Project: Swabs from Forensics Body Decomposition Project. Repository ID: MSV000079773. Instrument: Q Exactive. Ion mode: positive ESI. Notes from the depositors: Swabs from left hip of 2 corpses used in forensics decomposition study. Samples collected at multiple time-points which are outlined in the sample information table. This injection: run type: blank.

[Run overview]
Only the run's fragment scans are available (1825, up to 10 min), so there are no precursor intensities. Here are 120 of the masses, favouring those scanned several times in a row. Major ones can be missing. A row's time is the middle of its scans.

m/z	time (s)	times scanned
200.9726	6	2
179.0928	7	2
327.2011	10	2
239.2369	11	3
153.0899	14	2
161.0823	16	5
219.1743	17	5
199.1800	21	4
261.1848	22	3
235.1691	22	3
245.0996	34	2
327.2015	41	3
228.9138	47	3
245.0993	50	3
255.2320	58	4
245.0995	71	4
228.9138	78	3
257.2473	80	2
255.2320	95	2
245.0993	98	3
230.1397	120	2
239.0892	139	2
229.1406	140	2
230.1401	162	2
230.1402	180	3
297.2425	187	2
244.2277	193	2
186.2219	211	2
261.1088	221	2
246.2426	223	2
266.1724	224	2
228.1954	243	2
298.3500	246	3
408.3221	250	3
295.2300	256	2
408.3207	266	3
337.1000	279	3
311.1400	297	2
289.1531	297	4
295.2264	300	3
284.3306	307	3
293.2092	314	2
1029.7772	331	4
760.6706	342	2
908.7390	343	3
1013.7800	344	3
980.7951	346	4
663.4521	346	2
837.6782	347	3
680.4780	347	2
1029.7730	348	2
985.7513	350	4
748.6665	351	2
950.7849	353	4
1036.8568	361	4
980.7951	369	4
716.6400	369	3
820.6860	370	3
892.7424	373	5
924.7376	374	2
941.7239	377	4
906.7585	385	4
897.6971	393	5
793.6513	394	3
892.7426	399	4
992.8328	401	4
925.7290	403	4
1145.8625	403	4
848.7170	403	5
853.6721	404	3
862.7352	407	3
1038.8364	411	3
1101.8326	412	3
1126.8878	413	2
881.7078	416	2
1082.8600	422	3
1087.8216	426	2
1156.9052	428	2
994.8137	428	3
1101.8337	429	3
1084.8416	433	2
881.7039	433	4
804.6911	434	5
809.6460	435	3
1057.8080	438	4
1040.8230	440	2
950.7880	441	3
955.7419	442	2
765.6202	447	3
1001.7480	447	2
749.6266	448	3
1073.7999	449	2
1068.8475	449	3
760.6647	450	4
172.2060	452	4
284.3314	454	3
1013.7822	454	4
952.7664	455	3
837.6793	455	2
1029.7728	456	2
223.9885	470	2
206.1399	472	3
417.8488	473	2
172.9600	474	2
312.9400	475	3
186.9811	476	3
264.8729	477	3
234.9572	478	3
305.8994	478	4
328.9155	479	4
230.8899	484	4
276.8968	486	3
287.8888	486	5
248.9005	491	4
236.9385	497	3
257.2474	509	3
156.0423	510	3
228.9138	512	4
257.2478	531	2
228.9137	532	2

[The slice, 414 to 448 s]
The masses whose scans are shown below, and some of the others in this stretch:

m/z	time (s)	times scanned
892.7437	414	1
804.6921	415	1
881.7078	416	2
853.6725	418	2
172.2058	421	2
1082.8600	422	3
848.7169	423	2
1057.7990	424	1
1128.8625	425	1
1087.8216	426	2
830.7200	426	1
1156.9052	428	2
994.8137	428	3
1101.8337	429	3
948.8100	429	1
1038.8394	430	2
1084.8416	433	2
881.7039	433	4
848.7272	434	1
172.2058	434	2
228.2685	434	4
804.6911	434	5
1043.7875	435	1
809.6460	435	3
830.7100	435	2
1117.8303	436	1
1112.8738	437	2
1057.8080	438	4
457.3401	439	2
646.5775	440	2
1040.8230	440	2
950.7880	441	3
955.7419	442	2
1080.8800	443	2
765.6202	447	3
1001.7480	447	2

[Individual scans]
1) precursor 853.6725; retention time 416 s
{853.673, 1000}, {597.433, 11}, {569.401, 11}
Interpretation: Tentatively CCCCCCCCCCCCCCCCCC(=O)OCCOCCOCCOCCOCCOCCOCCOC(=O)CCCCCCCCCCCCCCC or a related isomer (C48H94O10, [M+Na]+). Estimated probability 0.59. Likely class: Glycerolipids. A better scan would help confirm this.
Fragment ions:
- 569.401 C30H58NaO8+
- 597.433 C32H62NaO8+
- 853.673 precursor

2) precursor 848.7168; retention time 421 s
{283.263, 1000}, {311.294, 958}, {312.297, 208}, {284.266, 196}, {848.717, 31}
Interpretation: Appears at about the same time as scan 1, and the two masses fit one molecule, C48H94O10, as [M+Na]+ there and [M+NH4]+ here. Likely CCCCCCCCCCCCCCCCCC(=O)OCCOCCOCCOCCOCCOCCOCCOC(=O)CCCCCCCCCCCCCCC or a close isomer (C48H94O10, [M+NH4]+). Estimated probability 0.75. Likely class: Glycerolipids.
Fragment ions:
- 283.263 C18H35O2+
- 311.294 C20H39O2+
- 848.717 precursor

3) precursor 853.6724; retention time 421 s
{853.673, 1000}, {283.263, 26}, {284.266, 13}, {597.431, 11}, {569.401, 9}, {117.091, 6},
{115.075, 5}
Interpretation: Comes out with scan 2, and together they fit one molecule, C48H94O10, as [M+NH4]+ there and [M+Na]+ here. Tentatively CCCCCCCCCCCCCCCCCC(=O)OCCOCCOCCOCCOCCOCCOCCOC(=O)CCCCCCCCCCCCCCC or a related isomer (C48H94O10, [M+Na]+). Estimated probability 0.62.
Fragment ions:
- 115.075 C6H11O2+
- 117.091 C6H13O2+
- 283.263 C18H35O2+
- 569.401 C30H58NaO8+
- 597.431 C32H62NaO8+
- 853.673 precursor

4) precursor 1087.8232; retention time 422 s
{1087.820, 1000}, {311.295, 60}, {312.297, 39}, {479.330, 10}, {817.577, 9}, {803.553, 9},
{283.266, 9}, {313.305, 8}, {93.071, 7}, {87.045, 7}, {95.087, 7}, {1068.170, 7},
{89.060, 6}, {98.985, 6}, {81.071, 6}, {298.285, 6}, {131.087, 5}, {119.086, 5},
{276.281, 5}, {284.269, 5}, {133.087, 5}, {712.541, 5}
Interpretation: By mass alone: 131.087 C10H11+, 119.086 C9H11+, 95.087 C7H11+, 93.071 C7H9+, 89.060 C4H9O2+, 87.045 C4H7O2+, 81.071 C6H9+.

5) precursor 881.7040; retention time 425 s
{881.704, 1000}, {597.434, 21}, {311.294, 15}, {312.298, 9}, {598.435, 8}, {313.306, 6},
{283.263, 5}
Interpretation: Tentative composition C50H98NaO10+. A better scan would help confirm this. Estimated probability 0.69.
Chance of each structure for C50H98O10 [M+Na]+:
- CCCCCCCCCCCCCCCCCC(=O)OCCOCCOCCOCCOCCOCCOCCOC(=O)CCCCCCCCCCCCCCCCC 0.28
- CCCCCCCCCCCCCCCCCC(=O)OCC(COCCOCCOCCOCCOCCOC)OC(=O)CCCCCCCCCCCCCCCCC 0.03
- other 0.69
Fragment ions:
- 283.263 C18H35O2+
- 311.294 C20H39O2+
- 597.434 C32H62NaO8+
- 881.704 precursor

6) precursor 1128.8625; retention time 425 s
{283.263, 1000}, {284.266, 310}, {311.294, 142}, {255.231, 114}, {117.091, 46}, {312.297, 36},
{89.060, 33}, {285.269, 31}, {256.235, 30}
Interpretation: Tentative composition C60H122NO17+. Estimated probability 0.50.
Chance of each structure for C60H118O17 [M+NH4]+:
- CCCCCCCCCCCCCCCC(=O)OCCOCCOCCOCCOCCOCCOCCOCCOCCOCCOCCOCCOCCOCCOC(=O)CCCCCCCCCCCCCCC (in silico) 0.14
- other 0.86
Fragment ions:
- 117.091 C6H13O2+
- 255.231 C16H31O2+
- 283.263 C18H35O2+
- 311.294 C20H39O2+

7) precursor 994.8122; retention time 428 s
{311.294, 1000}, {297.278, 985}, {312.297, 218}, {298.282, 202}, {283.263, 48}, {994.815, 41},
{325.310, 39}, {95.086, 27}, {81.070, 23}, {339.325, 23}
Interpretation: Tentative composition C55H112NO13+. Estimated probability 0.59.
Chance of each structure for C55H108O13 [M+NH4]+:
- CCCCCCCCCCCCCCCCCC(=O)OCCOCCOCCOCCOCCOCCOCCOCCOCCOCCOC(=O)CCCCCCCCCCCCCCCC (in silico) 0.22
- other 0.78
Fragment ions:
- 283.263 C18H35O2+
- 297.278 C19H37O2+
- 311.294 C20H39O2+
- 994.815 precursor

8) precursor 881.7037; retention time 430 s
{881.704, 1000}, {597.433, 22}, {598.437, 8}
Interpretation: Tentative composition C50H98NaO10+. A better scan would help confirm this. Estimated probability 0.70.
Chance of each structure for C50H98O10 [M+Na]+:
- CCCCCCCCCCCCCCCCCC(=O)OCCOCCOCCOCCOCCOCCOCCOC(=O)CCCCCCCCCCCCCCCCC 0.28
- CCCCCCCCCCCCCCCCCC(=O)OCC(COCCOCCOCCOCCOCCOC)OC(=O)CCCCCCCCCCCCCCCCC 0.03
- other 0.69
Fragment ions:
- 597.433 C32H62NaO8+
- 881.704 precursor

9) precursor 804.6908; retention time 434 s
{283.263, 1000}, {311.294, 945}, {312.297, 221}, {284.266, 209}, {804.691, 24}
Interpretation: Likely CCCCCCCCCCCCCCCCCC(=O)OCCOCCOCCOCCOCCOCCOC(=O)CCCCCCCCCCCCCCC or a close isomer (C46H90O9, [M+NH4]+). Estimated probability 0.73.
Fragment ions:
- 283.263 C18H35O2+
- 311.294 C20H39O2+
- 804.691 precursor

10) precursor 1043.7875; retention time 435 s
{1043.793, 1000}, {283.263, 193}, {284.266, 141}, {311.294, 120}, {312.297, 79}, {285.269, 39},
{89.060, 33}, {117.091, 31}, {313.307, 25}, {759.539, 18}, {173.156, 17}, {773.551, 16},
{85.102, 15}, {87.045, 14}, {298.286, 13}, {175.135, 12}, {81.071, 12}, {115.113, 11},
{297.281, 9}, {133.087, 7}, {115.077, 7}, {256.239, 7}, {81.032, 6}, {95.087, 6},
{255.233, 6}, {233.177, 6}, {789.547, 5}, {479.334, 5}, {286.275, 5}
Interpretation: By mass alone: 115.113 C7H15O+, 89.060 C4H9O2+, 87.045 C4H7O2+, 85.102 C6H13+, 81.071 C6H9+. Often a marker: 89.060 (polyethylene glycol unit); isomers are possible.

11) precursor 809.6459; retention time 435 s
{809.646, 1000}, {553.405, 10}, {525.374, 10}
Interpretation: Elutes with scan 9, and together they fit one molecule, C46H90O9, as [M+NH4]+ there and [M+Na]+ here. Tentatively CCCCCCCCCCCCCCCCCC(=O)OCCOCCOCCOCCOCCOCCOC(=O)CCCCCCCCCCCCCCC or a related isomer (C46H90O9, [M+Na]+). Another ion of the same compound would help confirm this. Estimated probability 0.69.
Fragment ions:
- 525.374 C28H54NaO7+
- 553.405 C30H58NaO7+
- 809.646 precursor

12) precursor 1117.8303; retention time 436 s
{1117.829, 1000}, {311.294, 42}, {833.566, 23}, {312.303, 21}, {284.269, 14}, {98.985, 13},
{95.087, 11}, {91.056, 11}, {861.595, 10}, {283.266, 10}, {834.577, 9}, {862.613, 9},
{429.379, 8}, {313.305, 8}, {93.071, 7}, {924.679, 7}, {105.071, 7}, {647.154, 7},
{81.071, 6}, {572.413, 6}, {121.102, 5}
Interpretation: By mass alone: 121.102 C9H13+, 105.071 C8H9+, 95.087 C7H11+, 93.071 C7H9+, 91.056 C7H7+, 81.071 C6H9+. Often a marker: 91.056 (benzyl or tropylium); isomers are possible.

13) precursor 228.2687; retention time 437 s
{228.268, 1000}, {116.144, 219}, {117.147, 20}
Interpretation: Ion formula C15H34N+; adduct and structure open. Estimated probability 1.00. Likely class: Organonitrogen compounds.
Fragment ions:
- 116.144 C7H18N+
- 228.268 precursor

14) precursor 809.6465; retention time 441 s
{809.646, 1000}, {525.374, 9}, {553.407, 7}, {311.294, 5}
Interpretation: Elutes with scan 9, and the two masses fit one molecule, C46H90O9, as [M+NH4]+ there and [M+Na]+ here. Tentatively CCCCCCCCCCCCCCCCCC(=O)OCCOCCOCCOCCOCCOCCOC(=O)CCCCCCCCCCCCCCC or a related isomer (C46H90O9, [M+Na]+). Another ion of the same compound would help confirm this. Estimated probability 0.68.
Fragment ions:
- 311.294 C20H39O2+
- 525.374 C28H54NaO7+
- 553.407 C30H58NaO7+
- 809.646 precursor

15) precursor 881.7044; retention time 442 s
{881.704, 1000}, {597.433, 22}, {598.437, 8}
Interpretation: Tentative composition C50H98NaO10+. A better scan would help confirm this. Estimated probability 0.62.
Chance of each structure for C50H98O10 [M+Na]+:
- CCCCCCCCCCCCCCCCCC(=O)OCCOCCOCCOCCOCCOCCOCCOC(=O)CCCCCCCCCCCCCCCCC 0.24
- other 0.76
Fragment ions:
- 597.433 C32H62NaO8+
- 881.704 precursor

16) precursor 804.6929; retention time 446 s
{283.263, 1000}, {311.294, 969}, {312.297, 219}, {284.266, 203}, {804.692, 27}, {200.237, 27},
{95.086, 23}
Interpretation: Likely CCCCCCCCCCCCCCCCCC(=O)OCCOCCOCCOCCOCCOCCOC(=O)CCCCCCCCCCCCCCC or a close isomer (C46H90O9, [M+NH4]+). Estimated probability 0.73.
Fragment ions:
- 283.263 C18H35O2+
- 311.294 C20H39O2+
- 804.692 precursor

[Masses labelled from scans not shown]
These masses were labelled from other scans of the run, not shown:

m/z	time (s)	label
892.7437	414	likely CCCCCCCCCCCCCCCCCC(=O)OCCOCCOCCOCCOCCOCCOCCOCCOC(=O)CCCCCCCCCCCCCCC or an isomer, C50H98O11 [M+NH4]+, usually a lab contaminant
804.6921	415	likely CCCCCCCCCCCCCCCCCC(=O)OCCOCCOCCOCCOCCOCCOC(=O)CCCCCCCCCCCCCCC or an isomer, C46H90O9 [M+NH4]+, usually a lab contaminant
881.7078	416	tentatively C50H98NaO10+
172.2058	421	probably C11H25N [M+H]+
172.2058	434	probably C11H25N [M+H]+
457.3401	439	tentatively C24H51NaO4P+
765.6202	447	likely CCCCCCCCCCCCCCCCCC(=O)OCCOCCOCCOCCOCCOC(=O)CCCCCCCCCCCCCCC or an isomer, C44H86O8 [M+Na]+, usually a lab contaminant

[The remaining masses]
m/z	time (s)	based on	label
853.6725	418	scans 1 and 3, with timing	probably [M+Na]+ of the molecule that gives 848.7169 (C48H94O10), usually a lab contaminant
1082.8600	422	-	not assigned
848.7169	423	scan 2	likely CCCCCCCCCCCCCCCCCC(=O)OCCOCCOCCOCCOCCOCCOCCOC(=O)CCCCCCCCCCCCCCC or an isomer, C48H94O10 [M+NH4]+, usually a lab contaminant
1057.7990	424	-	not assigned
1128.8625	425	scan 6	tentatively C60H122NO17+
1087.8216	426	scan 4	not assigned
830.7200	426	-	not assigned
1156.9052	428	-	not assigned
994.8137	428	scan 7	tentatively C55H112NO13+
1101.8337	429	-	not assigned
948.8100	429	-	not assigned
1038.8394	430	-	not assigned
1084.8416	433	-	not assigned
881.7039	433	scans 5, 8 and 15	tentatively C50H98NaO10+
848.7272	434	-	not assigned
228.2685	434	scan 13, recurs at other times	C15H34N+ (perhaps background, or a peak's tail)
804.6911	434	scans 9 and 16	likely CCCCCCCCCCCCCCCCCC(=O)OCCOCCOCCOCCOCCOCCOC(=O)CCCCCCCCCCCCCCC or an isomer, C46H90O9 [M+NH4]+, usually a lab contaminant
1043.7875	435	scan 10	not assigned
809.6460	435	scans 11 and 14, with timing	probably [M+Na]+ of the molecule that gives 804.6911 (C46H90O9), usually a lab contaminant
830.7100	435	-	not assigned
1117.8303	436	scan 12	not assigned
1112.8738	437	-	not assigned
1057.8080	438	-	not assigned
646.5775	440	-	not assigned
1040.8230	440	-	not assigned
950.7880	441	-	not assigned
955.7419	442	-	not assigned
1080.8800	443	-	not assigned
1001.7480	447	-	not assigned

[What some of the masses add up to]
- At 423 s, 2 masses probably come from one molecule, likely CCCCCCCCCCCCCCCCCC(=O)OCCOCCOCCOCCOCCOCCOCCOC(=O)CCCCCCCCCCCCCCC or an isomer (C48H94O10), usually a lab contaminant: 848.7169 [M+NH4]+ and 853.6725 [M+Na]+.
- At 434 s, 2 masses probably come from one molecule, likely CCCCCCCCCCCCCCCCCC(=O)OCCOCCOCCOCCOCCOCCOC(=O)CCCCCCCCCCCCCCC or an isomer (C46H90O9), usually a lab contaminant: 804.6911 [M+NH4]+ and 809.6460 [M+Na]+.